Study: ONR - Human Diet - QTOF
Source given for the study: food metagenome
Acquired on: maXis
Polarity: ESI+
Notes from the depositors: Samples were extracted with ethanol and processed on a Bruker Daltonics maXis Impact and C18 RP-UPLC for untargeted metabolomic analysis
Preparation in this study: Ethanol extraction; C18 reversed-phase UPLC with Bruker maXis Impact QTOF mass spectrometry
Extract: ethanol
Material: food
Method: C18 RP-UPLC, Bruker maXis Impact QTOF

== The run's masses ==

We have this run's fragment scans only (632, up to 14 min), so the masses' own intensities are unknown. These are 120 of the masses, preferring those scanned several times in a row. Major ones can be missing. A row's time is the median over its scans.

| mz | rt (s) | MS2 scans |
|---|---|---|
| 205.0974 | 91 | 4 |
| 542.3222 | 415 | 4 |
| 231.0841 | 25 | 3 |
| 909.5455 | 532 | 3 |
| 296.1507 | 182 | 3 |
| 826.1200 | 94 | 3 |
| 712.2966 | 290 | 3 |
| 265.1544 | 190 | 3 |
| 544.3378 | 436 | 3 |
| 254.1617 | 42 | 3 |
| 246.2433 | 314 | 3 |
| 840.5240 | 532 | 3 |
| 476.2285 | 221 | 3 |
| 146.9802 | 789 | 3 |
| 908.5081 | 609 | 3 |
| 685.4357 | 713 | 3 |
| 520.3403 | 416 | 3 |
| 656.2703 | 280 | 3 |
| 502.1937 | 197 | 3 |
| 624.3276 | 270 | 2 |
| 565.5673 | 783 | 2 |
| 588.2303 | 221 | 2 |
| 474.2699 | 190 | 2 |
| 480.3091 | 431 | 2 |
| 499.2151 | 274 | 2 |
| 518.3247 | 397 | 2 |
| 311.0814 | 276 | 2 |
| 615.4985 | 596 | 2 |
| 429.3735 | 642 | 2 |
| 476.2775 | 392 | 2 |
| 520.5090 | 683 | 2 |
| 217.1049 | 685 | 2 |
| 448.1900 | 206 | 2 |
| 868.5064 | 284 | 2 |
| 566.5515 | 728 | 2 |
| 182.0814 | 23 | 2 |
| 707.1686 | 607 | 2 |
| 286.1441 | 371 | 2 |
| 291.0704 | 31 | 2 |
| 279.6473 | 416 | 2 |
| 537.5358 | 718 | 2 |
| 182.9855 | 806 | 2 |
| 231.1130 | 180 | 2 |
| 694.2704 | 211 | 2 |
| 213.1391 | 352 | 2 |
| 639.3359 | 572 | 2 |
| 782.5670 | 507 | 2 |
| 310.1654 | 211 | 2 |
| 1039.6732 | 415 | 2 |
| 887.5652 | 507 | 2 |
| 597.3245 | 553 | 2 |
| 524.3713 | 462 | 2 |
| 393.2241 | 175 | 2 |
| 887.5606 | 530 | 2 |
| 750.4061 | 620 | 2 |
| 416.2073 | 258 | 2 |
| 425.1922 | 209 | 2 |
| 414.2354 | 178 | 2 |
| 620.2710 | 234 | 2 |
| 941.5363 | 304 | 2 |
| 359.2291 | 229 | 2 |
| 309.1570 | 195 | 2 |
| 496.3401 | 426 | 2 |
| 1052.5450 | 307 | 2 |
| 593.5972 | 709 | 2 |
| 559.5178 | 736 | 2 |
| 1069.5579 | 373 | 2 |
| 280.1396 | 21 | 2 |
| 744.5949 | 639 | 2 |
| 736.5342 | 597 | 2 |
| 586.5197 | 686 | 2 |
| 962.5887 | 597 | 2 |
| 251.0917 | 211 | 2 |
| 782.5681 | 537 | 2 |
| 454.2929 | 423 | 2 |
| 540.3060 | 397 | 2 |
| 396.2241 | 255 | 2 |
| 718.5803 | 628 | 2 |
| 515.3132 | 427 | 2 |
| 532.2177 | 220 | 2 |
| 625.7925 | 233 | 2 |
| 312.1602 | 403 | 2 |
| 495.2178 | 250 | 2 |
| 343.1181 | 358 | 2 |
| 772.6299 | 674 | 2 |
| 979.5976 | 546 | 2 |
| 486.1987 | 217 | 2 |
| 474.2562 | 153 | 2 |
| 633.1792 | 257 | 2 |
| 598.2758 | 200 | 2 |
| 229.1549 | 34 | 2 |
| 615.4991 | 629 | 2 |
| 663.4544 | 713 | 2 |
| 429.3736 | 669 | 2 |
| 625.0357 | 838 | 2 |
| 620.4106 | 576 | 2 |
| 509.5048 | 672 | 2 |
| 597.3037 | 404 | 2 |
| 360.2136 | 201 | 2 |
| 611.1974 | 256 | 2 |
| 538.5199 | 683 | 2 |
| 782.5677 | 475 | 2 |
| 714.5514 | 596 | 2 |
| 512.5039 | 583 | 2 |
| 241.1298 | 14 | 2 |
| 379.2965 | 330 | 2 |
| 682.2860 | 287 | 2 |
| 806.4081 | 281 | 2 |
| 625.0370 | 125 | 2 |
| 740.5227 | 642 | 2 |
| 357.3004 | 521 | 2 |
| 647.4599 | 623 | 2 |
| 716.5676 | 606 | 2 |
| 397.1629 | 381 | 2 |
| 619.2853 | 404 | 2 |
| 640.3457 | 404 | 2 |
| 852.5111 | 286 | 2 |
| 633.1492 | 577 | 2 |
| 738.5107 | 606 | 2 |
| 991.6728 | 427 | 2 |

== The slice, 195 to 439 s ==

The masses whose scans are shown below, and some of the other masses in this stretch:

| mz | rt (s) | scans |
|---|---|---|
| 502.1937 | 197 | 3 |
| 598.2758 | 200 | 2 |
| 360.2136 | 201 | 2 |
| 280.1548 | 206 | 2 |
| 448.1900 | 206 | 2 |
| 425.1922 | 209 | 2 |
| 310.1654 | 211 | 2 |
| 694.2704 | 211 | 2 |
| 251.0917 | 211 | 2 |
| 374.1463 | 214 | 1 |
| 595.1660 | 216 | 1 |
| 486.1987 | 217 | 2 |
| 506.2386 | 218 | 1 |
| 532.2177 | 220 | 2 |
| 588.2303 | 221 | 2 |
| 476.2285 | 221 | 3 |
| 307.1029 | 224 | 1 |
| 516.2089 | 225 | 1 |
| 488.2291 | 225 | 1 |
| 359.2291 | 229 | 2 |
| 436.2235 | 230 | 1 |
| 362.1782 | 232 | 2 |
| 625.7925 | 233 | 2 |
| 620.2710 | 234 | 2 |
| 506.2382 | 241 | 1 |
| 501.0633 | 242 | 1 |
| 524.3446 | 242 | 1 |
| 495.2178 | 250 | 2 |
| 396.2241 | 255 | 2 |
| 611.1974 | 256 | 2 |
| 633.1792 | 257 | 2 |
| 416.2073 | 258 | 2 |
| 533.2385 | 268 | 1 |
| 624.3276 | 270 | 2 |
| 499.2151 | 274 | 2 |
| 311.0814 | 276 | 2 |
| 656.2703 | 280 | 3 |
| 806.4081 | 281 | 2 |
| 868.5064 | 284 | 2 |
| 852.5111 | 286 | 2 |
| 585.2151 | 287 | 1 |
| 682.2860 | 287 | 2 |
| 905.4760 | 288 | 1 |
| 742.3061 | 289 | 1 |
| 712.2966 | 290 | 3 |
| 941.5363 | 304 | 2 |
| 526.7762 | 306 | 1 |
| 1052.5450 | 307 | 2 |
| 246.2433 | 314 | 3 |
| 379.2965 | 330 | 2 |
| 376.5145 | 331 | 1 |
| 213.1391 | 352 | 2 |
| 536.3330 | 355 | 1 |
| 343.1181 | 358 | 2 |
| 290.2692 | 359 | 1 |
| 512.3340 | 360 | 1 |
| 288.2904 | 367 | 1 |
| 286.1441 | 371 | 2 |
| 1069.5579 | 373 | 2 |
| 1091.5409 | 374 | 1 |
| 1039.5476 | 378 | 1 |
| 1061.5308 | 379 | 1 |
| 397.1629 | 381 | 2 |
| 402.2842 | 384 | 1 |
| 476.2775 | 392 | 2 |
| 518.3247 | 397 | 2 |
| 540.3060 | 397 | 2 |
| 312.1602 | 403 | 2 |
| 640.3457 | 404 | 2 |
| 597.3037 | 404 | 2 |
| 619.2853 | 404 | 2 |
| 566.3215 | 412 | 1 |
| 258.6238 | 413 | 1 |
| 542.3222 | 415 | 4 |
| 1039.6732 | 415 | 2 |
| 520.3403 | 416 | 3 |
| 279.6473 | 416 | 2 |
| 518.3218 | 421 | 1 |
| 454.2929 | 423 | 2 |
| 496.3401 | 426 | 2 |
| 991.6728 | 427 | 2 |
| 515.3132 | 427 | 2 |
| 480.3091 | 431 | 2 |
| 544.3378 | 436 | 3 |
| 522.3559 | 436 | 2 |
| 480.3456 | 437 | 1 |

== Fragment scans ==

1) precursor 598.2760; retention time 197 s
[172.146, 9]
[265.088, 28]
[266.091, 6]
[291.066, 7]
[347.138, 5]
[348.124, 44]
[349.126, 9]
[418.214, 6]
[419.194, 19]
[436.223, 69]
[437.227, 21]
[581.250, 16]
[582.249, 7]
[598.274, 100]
Ion C31H40N3O9+, likely [M+H]+ of C31H39N3O9; structure open.
Possible structures for C31H39N3O9 [M+H]+ (probability): O=C1C=Cc2ccc(OC3OC(CO)C(O)C(O)C3O)c(c2)Oc2ccc(cc2)C=CC(=O)NCCCNCCCCN1, p=46%; O=C1C=Cc2ccc(cc2)Oc2cc(ccc2OC2OC(CO)C(O)C(O)C2O)C=CC(=O)NCCCNCCCCN1 (in silico), p=6%; not listed, p=48%
Peak formulas, by exact mass: 598.274 = C31H40N3O9+ (precursor); 581.250 = C31H37N2O9+; 436.223 = C25H30N3O4+; 419.194 = C22H29NO7+•; 348.124 = C21H18NO4+; 291.066 = C18H11O4+

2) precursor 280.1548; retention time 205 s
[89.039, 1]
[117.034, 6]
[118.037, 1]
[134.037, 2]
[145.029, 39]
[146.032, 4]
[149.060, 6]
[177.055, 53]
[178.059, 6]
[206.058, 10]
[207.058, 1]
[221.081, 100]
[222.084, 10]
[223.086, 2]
The ion is C15H22NO4+. Likely class: Cinnamic acids and derivatives.
Peak formulas, by exact mass: 221.081 = C12H13O4+; 177.055 = C10H9O3+; 149.060 = C9H9O2+; 145.029 = C9H5O2+; 117.034 = C8H5O+

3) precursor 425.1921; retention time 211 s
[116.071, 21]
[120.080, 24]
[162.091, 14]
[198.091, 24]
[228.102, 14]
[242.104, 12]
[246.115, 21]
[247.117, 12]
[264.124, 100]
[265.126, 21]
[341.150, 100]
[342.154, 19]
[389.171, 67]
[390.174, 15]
Ion C20H29N2O8+, likely [M+H]+ of C20H28N2O8; structure open. Likely class: Carboxylic acids and derivatives.
Possible structures for C20H28N2O8 [M+H]+ (probability): O=C(CNC(Cc1ccccc1)C(=O)N1CCCC1C(=O)O)C(O)C(O)C(O)CO (in silico), p=19%; O=C(O)C1CCCN1C(=O)C(Cc1ccccc1)NCC1(O)OC(CO)C(O)C1O (in silico), p=4%; not listed, p=77%
Peak formulas, by exact mass: 389.171 = C20H25N2O6+; 341.150 = C19H21N2O4+; 264.124 = C14H18NO4+; 247.117 = C11H19O6+; 246.115 = C17H14N2+•; 228.102 = C14H14NO2+; 198.091 = C13H12NO+; 162.091 = C10H12NO+; 120.080 = C8H10N+; 116.071 = C5H10NO2+

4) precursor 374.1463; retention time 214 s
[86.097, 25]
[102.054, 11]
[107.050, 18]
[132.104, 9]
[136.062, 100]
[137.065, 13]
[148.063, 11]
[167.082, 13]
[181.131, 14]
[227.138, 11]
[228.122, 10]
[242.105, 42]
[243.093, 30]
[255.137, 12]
[M+H]+ of C17H19N5O5; a weak lead is N6-(4-Hydroxybenzyl)-adenosine, OCC1OC(n2cnc3c(NCc4ccc(O)cc4)ncnc32)C(O)C1O or something close to it.
Possible structures for C17H19N5O5 [M+H]+ (probability): N6-(4-Hydroxybenzyl)-adenosine, OCC1OC(n2cnc3c(NCc4ccc(O)cc4)ncnc32)C(O)C1O, p=45%; OCC1OC(n2cnc3c(NCc4ccccc4O)ncnc32)C(O)C1O, p=17%; not listed, p=38%
Peak formulas, by exact mass: 255.137 = C15H17N3O+•; 228.122 = C9H16N4O3+•; 167.082 = C8H11N2O2+; 148.063 = C6H6N5+; 136.062 = C5H6N5+; 107.050 = C7H7O+; 86.097 = C5H12N+

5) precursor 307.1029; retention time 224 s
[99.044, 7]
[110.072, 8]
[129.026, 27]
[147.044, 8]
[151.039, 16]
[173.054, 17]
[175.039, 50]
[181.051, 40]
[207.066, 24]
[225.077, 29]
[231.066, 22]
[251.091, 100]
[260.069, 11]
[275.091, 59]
Fragments with one fitting formula: 110.072 C5H8N3+, 99.044 C5H7O2+.

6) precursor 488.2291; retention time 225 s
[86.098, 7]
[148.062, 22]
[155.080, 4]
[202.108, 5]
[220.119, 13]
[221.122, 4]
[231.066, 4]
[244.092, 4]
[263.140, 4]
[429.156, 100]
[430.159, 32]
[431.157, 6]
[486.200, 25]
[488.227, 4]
Mass differences fit C3H9N to 429.156. Fragments with one fitting formula: 148.062 C6H6N5+.

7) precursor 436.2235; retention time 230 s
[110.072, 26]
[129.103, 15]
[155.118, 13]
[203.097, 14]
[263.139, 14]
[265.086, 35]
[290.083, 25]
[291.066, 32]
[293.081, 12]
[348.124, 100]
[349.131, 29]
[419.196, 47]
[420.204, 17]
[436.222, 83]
Ion C25H30N3O4+, likely [M+H]+ of C25H29N3O4; structure open.
Possible structures for C25H29N3O4 [M+H]+ (probability): Cadabicine, O=C1C=Cc2ccc(O)c(c2)Oc2ccc(cc2)C=CC(=O)NCCCNCCCCN1, p=28%; O=C1C=Cc2ccc(cc2)Oc2cc(ccc2O)C=CC(=O)NCCCNCCCCN1 (in silico), p=8%; not listed, p=64%
Peak formulas, by exact mass: 436.222 = C25H30N3O4+ (precursor); 420.204 = C25H28N2O4+•; 419.196 = C25H27N2O4+; 349.131 = C21H19NO4+•; 348.124 = C21H18NO4+; 293.081 = C18H13O4+; 291.066 = C18H11O4+; 290.083 = C18H12NO3+; 265.086 = C17H13O3+; 263.139 = C14H19N2O3+; 155.118 = C8H15N2O+; 129.103 = C6H13N2O+; 110.072 = C5H8N3+

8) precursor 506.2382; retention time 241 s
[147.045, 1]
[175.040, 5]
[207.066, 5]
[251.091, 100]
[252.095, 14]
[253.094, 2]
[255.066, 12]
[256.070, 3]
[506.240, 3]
Tentative composition C26H36NO9+.
Peak formulas, by exact mass: 506.240 = C26H36NO9+ (precursor); 255.066 = C15H11O4+; 251.091 = C13H15O5+; 207.066 = C11H11O4+; 175.040 = C10H7O3+

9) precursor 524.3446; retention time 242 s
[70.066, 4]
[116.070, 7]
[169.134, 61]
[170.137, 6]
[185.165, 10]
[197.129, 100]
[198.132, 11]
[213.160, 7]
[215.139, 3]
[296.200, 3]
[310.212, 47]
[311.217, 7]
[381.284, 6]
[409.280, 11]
Ion C26H46N5O6+, likely [M+H]+ of C26H45N5O6; structure open.
Possible structures for C26H45N5O6 [M+H]+ (probability): CC(C)CC(NC(=O)C(N)C(C)C)C(=O)N1CCCC1C(=O)NC(C(=O)N1CCCC1C(=O)O)C(C)C, p=45%; CCC(C)C(NC(=O)C(N)C(C)C)C(=O)N1CCCC1C(=O)NC(C(=O)N1CCCC1C(=O)O)C(C)C (in silico), p=5%; not listed, p=50%
Peak formulas, by exact mass: 409.280 = C21H37N4O4+; 310.212 = C16H28N3O3+; 213.160 = C11H21N2O2+; 197.129 = C10H17N2O2+; 185.165 = C10H21N2O+; 169.134 = C9H17N2O+; 116.070 = C5H10NO2+

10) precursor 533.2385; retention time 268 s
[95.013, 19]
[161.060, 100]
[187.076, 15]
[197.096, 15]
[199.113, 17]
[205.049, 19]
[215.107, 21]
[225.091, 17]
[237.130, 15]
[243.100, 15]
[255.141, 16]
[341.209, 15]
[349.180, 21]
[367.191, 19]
Ion C28H37O10+, likely [M+H]+ of C28H36O10; structure open.
Possible structures for C28H36O10 [M+H]+ (probability): Nomilinic acid, CC(=O)OC(CC(=O)O)C1(C)C(C(C)(C)O)CC(=O)C2(C)C1CCC1(C)C(c3ccoc3)OC(=O)C3OC312, p=48%; CC(=O)OC(C)(C)C1C(=O)CC2(C)C(CCC3(C)C(c4ccoc4)OC(=O)C4OC432)C1(C)C(O)CC(=O)O, p=6%; CC(=O)OC1CC2C(C)(C)OC(=O)CC(O)C2(C)C2C(O)CC3(C)C(c4ccoc4)OC(=O)C4OC43C12C, p=5%; not listed, p=41%
Peak formulas, by exact mass: 367.191 = C23H27O4+; 349.180 = C23H25O3+; 225.091 = C15H13O2+; 215.107 = C14H15O2+; 205.049 = C11H9O4+; 197.096 = C14H13O+; 187.076 = C12H11O2+; 161.060 = C10H9O2+; 95.013 = C5H3O2+

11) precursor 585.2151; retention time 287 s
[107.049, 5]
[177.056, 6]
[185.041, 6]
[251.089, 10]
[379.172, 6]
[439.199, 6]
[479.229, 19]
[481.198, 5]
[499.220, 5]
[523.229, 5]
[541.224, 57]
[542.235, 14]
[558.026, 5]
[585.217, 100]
Ion C25H38NaO14+, likely [M+Na]+ of C25H38O14; structure open.
Peak formulas, by exact mass: 585.217 = C25H38NaO14+ (precursor); 541.224 = C24H38NaO12+; 499.220 = C24H35O11+; 439.199 = C22H31O9+; 379.172 = C18H28NaO7+; 251.089 = C11H16NaO5+; 185.041 = C6H10NaO5+; 107.049 = C7H7O+

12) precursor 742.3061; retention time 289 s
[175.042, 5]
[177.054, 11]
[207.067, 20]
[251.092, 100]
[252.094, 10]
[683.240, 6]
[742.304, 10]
Formula only (level 4): C37H41FN9O5P, [M+H]+.

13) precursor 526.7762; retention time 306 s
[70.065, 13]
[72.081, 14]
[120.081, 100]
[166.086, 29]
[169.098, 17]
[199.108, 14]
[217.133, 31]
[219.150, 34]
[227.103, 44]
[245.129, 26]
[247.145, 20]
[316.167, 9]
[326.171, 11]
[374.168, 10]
Fragments with one fitting formula: 169.098 C8H13N2O2+, 120.081 C8H10N+, 72.081 C4H10N+, 70.065 C4H8N+. Commonly read as 120.081 (phenylalanine immonium), though other structures fit.

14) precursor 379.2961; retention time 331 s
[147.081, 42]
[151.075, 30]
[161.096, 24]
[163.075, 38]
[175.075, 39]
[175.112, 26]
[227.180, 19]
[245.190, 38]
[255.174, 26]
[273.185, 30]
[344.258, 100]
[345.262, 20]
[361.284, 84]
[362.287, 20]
Tentative composition C22H39N2O3+.
Peak formulas, by exact mass: 361.284 = C22H37N2O2+; 344.258 = C22H34NO2+; 245.190 = C17H25O+; 175.112 = C12H15O+; 175.075 = C11H11O2+; 163.075 = C10H11O2+; 161.096 = C11H13O+; 151.075 = C9H11O2+; 147.081 = C10H11O+

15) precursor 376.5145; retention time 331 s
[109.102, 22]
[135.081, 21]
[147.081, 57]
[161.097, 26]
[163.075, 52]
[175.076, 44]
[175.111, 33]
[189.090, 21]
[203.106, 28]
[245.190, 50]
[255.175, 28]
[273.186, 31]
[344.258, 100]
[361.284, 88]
Fragments with one fitting formula: 135.081 C9H11O+, 109.102 C8H13+.

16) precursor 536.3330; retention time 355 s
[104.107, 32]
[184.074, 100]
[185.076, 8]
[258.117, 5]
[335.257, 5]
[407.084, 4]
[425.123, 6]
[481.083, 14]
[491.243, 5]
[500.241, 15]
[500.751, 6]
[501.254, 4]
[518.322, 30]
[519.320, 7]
Likely the lipid PC 18:1 (C26H50NO8P, [M+H]+).
Peak formulas, by exact mass: 184.074 = C5H15NO4P+; 104.107 = C5H14NO+

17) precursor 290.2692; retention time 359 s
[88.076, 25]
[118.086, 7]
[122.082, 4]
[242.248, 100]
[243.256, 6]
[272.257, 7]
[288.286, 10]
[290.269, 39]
Tentative composition C16H36NO3+.
Possible structures for C16H36NO3 [M]+ (probability): dodecyl-hydroxy-bis(2-hydroxyethyl)azanium, CCCCCCCCCCCC[N+](O)(CCO)CCO, p=43%; not listed, p=57%
Peak formulas, by exact mass: 290.269 = C16H36NO3+ (precursor); 242.248 = C15H32NO+; 122.082 = C4H12NO3+; 118.086 = C5H12NO2+; 88.076 = C4H10NO+

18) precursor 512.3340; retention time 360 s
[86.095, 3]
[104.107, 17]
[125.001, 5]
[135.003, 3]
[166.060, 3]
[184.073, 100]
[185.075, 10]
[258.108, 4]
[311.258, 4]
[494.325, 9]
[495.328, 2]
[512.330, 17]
A weak lead: LPC 16:0;O, C24H50NO8P, [M+H]+.
Peak formulas, by exact mass: 512.330 = C24H51NO8P+ (precursor); 494.325 = C24H49NO7P+; 311.258 = C19H35O3+; 184.073 = C5H15NO4P+; 104.107 = C5H14NO+

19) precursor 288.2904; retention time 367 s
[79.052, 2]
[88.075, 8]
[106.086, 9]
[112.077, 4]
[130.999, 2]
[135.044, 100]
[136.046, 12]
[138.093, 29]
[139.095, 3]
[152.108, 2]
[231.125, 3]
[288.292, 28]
Fragments with one fitting formula: 106.086 C4H12NO2+, 88.075 C4H10NO+.

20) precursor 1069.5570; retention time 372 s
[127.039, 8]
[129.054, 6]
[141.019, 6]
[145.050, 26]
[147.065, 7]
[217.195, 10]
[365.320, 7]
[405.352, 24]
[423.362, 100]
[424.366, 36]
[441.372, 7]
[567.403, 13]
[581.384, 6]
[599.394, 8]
[M+H]+ of C54H84O21; probably Soyasaponin bg, CC1=C(O)C(=O)CC(OC2CC(C)(C)CC3C4=CCC5C6(C)CCC(OC7OC(C(=O)O)C(O)C(O)C7OC7OC(CO)C(O)C(O)C7OC7OC(C)C(O)C(O)C7O)C(C)(CO)C6CCC5(C)C4(C)CCC23C)O1 or a near isomer.
Peak formulas, by exact mass: 599.394 = C36H55O7+; 441.372 = C30H49O2+; 423.362 = C30H47O+; 405.352 = C30H45+; 365.320 = C27H41+; 217.195 = C16H25+; 147.065 = C6H11O4+; 145.050 = C6H9O4+; 141.019 = C6H5O4+; 129.054 = C6H9O3+; 127.039 = C6H7O3+

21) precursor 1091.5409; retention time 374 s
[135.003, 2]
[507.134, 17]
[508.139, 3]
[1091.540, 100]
Appears at about the same time as scan 20, and the two masses fit one molecule, C54H84O21, as [M+H]+ there and [M+Na]+ here. [M+Na]+ of C54H84O21; a weak lead is Soyasaponin bg, CC1=C(O)C(=O)CC(OC2CC(C)(C)CC3C4=CCC5C6(C)CCC(OC7OC(C(=O)O)C(O)C(O)C7OC7OC(CO)C(O)C(O)C7OC7OC(C)C(O)C(O)C7O)C(C)(CO)C6CCC5(C)C4(C)CCC23C)O1 or something close to it.
Possible structures for C54H84O21 [M+Na]+ (probability): Soyasaponin bg, CC1=C(O)C(=O)CC(OC2CC(C)(C)CC3C4=CCC5C6(C)CCC(OC7OC(C(=O)O)C(O)C(O)C7OC7OC(CO)C(O)C(O)C7OC7OC(C)C(O)C(O)C7O)C(C)(CO)C6CCC5(C)C4(C)CCC23C)O1, p=37%; not listed, p=63%

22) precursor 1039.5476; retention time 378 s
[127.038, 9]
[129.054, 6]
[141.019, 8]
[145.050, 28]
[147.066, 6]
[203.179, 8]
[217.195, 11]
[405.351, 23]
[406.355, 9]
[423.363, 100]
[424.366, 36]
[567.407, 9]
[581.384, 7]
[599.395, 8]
[M+H]+ of C53H82O20; probably 3-Rha(1-2)Ara(1-2)GluA-22-DDMP Soyasaponenol B (NMR), CC1=C(O)C(=O)CC(OC2CC(C)(C)CC3C4=CCC5C6(C)CCC(OC7OC(C(=O)O)C(O)C(O)C7OC7OCC(O)C(O)C7OC7OC(C)C(O)C(O)C7O)C(C)(CO)C6CCC5(C)C4(C)CCC23C)O1 or a near isomer.
Peak formulas, by exact mass: 599.395 = C36H55O7+; 581.384 = C36H53O6+; 423.363 = C30H47O+; 405.351 = C30H45+; 217.195 = C16H25+; 203.179 = C15H23+; 147.066 = C6H11O4+; 145.050 = C6H9O4+; 141.019 = C6H5O4+; 129.054 = C6H9O3+; 127.038 = C6H7O3+

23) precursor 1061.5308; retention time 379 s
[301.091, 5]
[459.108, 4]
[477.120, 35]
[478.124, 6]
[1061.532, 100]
Appears at about the same time as scan 22, and the two masses fit one molecule, C53H82O20, as [M+H]+ there and [M+Na]+ here. [M+Na]+ of C53H82O20; a weak lead is 3-Rha(1-2)Ara(1-2)GluA-22-DDMP Soyasaponenol B (NMR), CC1=C(O)C(=O)CC(OC2CC(C)(C)CC3C4=CCC5C6(C)CCC(OC7OC(C(=O)O)C(O)C(O)C7OC7OCC(O)C(O)C7OC7OC(C)C(O)C(O)C7O)C(C)(CO)C6CCC5(C)C4(C)CCC23C)O1 or something close to it.
Peak formulas, by exact mass: 1061.532 = C53H82NaO20+ (precursor); 477.120 = C26H21O9+; 459.108 = C26H19O8+; 301.091 = C13H17O8+

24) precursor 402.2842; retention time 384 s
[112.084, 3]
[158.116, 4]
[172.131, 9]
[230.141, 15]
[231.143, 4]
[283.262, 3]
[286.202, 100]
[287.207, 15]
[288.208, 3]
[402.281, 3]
Tentative formulas, best first: C21H40NO6+ 0.10.

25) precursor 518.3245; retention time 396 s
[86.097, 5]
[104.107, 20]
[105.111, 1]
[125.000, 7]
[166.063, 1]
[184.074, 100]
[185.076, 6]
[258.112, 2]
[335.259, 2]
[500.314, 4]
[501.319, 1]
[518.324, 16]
lysophosphatidylcholine; LPC 18:3; C26H48NO7P; [M+H]+.
Peak formulas, by exact mass: 518.324 = C26H49NO7P+ (precursor); 500.314 = C26H47NO6P+; 184.074 = C5H15NO4P+; 125.000 = C2H6O4P+; 104.107 = C5H14NO+; 86.097 = C5H12N+

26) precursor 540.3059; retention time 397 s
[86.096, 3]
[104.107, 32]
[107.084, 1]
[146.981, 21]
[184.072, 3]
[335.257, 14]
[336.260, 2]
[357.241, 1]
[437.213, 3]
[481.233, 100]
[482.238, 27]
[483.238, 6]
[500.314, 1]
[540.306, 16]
Comes out with scan 25, and the two masses fit one molecule, C26H48NO7P, as [M+H]+ there and [M+Na]+ here. That would make the ion C26H48NNaO7P+.
Peak formulas, by exact mass: 540.306 = C26H48NNaO7P+ (precursor); 481.233 = C23H39NaO7P+; 146.981 = C2H5NaO4P+; 104.107 = C5H14NO+

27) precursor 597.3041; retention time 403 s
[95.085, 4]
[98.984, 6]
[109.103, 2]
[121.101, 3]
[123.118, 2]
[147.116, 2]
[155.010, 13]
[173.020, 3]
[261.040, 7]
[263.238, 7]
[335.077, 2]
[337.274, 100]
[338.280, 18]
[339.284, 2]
A weak lead: LPI 18:2, C27H49O12P, [M+H]+.
Peak formulas, by exact mass: 337.274 = C21H37O3+; 263.238 = C18H31O+; 261.040 = C13H9O6+; 155.010 = C3H8O5P+; 98.984 = H4O4P+; 95.085 = C7H11+

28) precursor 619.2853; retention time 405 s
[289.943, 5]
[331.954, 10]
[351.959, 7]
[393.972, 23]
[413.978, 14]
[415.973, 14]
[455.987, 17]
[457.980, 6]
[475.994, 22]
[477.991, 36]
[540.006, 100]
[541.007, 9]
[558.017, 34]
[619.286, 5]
Elutes with scan 27, and the two masses fit one molecule, C27H49O12P, as [M+H]+ there and [M+Na]+ here. The ion is then C27H49NaO12P+.

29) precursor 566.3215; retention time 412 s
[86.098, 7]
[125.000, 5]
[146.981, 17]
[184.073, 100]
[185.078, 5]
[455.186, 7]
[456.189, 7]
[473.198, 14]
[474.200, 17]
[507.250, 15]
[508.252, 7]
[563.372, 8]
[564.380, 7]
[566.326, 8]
The ion is C28H50NNaO7P+. Likely class: Glycerophospholipids.
Peak formulas, by exact mass: 566.326 = C28H50NNaO7P+ (precursor); 507.250 = C25H41NaO7P+; 146.981 = C2H5NaO4P+

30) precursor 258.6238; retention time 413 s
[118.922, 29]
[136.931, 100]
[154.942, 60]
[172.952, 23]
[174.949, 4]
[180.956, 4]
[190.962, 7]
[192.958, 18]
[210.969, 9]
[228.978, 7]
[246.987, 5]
Likely inorganic or metal-containing ion.

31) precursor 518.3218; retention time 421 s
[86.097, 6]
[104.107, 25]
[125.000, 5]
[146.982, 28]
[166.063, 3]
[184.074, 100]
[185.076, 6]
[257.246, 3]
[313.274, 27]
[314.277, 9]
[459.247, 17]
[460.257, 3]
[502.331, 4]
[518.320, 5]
The ion is C24H50NNaO7P+. Likely class: Glycerophospholipids.
Peak formulas, by exact mass: 518.320 = C24H50NNaO7P+ (precursor); 459.247 = C21H41NaO7P+; 313.274 = C19H37O3+; 146.982 = C2H5NaO4P+; 104.107 = C5H14NO+; 86.097 = C5H12N+

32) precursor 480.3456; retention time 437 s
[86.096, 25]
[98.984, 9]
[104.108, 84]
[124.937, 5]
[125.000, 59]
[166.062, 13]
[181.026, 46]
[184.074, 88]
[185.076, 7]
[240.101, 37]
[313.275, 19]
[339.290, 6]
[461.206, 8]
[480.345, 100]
Ion C24H51NO6P+, likely [M+H]+ of C24H50NO6P; structure open. Likely class: Glycerophospholipids.
Peak formulas, by exact mass: 480.345 = C24H51NO6P+ (precursor); 339.290 = C21H39O3+; 313.275 = C19H37O3+; 184.074 = C5H15NO4P+; 181.026 = C5H10O5P+; 166.062 = C9H10O3+•; 125.000 = C2H6O4P+; 104.108 = C5H14NO+; 98.984 = H4O4P+; 86.096 = C5H12N+

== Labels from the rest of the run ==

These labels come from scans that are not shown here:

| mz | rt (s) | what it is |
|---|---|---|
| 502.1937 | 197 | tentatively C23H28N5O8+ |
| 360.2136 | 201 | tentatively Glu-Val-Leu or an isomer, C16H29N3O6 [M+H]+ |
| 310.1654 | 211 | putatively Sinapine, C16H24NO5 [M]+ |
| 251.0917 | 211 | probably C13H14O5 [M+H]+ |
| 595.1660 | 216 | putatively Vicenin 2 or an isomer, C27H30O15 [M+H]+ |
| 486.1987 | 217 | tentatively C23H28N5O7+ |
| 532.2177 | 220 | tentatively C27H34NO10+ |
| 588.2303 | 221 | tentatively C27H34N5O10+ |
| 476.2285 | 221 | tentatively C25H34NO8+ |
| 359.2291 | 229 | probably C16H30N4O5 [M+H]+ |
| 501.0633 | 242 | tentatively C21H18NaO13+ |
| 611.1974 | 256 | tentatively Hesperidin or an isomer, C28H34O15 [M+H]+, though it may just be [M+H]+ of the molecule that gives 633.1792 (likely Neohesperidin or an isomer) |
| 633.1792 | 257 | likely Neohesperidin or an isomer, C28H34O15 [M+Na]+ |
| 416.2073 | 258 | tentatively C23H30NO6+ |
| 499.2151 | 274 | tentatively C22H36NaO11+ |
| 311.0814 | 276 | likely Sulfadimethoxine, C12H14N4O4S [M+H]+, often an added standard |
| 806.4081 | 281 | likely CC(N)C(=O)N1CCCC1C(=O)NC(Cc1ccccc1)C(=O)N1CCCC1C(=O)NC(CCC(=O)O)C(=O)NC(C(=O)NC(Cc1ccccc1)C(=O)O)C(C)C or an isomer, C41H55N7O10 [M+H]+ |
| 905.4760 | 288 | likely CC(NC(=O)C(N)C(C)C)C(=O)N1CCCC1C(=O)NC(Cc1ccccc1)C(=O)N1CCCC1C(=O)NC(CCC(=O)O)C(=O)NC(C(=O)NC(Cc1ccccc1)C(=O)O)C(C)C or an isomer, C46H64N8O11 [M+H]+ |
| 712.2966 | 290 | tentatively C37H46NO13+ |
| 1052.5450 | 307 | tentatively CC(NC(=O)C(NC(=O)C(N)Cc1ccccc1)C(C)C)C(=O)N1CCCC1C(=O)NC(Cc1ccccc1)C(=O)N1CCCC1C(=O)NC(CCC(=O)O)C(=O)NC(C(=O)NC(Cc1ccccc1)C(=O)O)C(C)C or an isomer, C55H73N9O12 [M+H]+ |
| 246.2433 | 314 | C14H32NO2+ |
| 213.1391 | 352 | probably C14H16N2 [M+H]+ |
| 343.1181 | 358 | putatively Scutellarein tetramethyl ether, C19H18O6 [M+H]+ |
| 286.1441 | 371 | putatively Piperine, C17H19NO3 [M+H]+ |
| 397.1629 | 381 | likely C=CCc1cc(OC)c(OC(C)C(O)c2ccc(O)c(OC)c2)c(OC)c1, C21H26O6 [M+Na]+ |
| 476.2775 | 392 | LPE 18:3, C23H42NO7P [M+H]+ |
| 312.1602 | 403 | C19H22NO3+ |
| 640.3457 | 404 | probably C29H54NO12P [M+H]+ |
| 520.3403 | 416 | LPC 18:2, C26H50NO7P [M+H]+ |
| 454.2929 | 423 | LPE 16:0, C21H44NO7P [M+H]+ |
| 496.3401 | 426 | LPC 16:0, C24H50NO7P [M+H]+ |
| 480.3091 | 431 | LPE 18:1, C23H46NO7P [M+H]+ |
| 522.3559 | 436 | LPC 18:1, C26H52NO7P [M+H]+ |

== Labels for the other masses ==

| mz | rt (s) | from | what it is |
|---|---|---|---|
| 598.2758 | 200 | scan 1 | probably C31H39N3O9 [M+H]+ |
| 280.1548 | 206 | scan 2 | C15H22NO4+ |
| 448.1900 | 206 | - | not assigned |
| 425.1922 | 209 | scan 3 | probably C20H28N2O8 [M+H]+ |
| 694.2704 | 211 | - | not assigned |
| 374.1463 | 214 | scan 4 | tentatively N6-(4-Hydroxybenzyl)-adenosine or an isomer, C17H19N5O5 [M+H]+ |
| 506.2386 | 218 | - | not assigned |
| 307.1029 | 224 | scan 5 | not assigned |
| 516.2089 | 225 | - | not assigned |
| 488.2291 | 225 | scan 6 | not assigned |
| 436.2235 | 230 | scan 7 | probably C25H29N3O4 [M+H]+ |
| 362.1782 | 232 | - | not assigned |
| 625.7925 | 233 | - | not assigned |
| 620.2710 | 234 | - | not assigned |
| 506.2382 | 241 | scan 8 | tentatively C26H36NO9+ |
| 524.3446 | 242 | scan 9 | probably C26H45N5O6 [M+H]+ |
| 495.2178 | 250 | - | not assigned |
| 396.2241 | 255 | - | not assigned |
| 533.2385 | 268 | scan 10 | probably C28H36O10 [M+H]+ |
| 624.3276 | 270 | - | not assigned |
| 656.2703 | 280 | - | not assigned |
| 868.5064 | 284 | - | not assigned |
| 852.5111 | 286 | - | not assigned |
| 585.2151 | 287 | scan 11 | probably C25H38O14 [M+Na]+ |
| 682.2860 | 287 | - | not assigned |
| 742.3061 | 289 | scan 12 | probably C37H41FN9O5P [M+H]+ |
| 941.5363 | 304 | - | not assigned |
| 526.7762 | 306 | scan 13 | not assigned |
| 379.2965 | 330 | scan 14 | tentatively C22H39N2O3+ |
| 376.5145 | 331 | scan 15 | not assigned |
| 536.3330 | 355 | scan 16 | likely PC 18:1, C26H50NO8P [M+H]+ |
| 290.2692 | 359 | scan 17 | tentatively C16H36NO3+ |
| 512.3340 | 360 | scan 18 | tentatively LPC 16:0;O, C24H50NO8P [M+H]+ |
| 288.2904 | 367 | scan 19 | not assigned |
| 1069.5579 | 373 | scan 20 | likely Soyasaponin bg or an isomer, C54H84O21 [M+H]+ |
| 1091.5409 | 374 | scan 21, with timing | probably [M+Na]+ of the molecule that gives 1069.5579 (likely Soyasaponin bg or an isomer) |
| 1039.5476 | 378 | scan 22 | likely 3-Rha(1-2)Ara(1-2)GluA-22-DDMP Soyasaponenol B (NMR) or an isomer, C53H82O20 [M+H]+ |
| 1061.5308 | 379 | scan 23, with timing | probably [M+Na]+ of the molecule that gives 1039.5476 (C53H82O20) |
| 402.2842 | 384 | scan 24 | not assigned |
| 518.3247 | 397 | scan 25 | LPC 18:3, C26H48NO7P [M+H]+ |
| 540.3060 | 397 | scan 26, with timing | probably [M+Na]+ of the molecule that gives 518.3247 (LPC 18:3) |
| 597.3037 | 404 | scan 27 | tentatively LPI 18:2, C27H49O12P [M+H]+ |
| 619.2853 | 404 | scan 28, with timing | probably [M+Na]+ of the molecule that gives 597.3037 (tentatively LPI 18:2) |
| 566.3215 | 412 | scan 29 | C28H50NNaO7P+ |
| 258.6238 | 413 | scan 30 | probably an inorganic or metal-containing ion |
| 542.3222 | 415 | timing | probably [M+Na]+ of the molecule that gives 520.3403 (LPC 18:2) |
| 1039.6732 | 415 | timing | probably [2M+H]+ of the molecule that gives 520.3403 (LPC 18:2) |
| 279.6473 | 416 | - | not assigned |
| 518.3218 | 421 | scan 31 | C24H50NNaO7P+ |
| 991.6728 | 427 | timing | probably [2M+H]+ of the molecule that gives 496.3401 (LPC 16:0) |
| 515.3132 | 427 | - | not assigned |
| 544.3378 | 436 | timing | probably [M+Na]+ of the molecule that gives 522.3559 (LPC 18:1) |
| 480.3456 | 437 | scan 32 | probably C24H50NO6P [M+H]+ |

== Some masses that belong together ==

- At 373 s, 2 masses probably come from one molecule, likely Soyasaponin bg or an isomer (C54H84O21): 1069.5579 [M+H]+ and 1091.5409 [M+Na]+.
- At 378 s, 2 masses probably come from one molecule, likely 3-Rha(1-2)Ara(1-2)GluA-22-DDMP Soyasaponenol B (NMR) or an isomer (C53H82O20): 1039.5476 [M+H]+ and 1061.5308 [M+Na]+.
- At 397 s, 2 masses probably come from one molecule, LPC 18:3 (C26H48NO7P): 518.3247 [M+H]+ and 540.3060 [M+Na]+.
- At 404 s, 2 masses probably come from one molecule, tentatively LPI 18:2 (C27H49O12P): 597.3037 [M+H]+ and 619.2853 [M+Na]+.
- At 416 s, 3 masses probably come from one molecule, LPC 18:2 (C26H50NO7P): 520.3403 [M+H]+, 542.3222 [M+Na]+ and 1039.6732 [2M+H]+.
- At 426 s, 2 masses probably come from one molecule, LPC 16:0 (C24H50NO7P): 496.3401 [M+H]+ and 991.6728 [2M+H]+.
- At 436 s, 2 masses probably come from one molecule, LPC 18:1 (C26H52NO7P): 522.3559 [M+H]+ and 544.3378 [M+Na]+.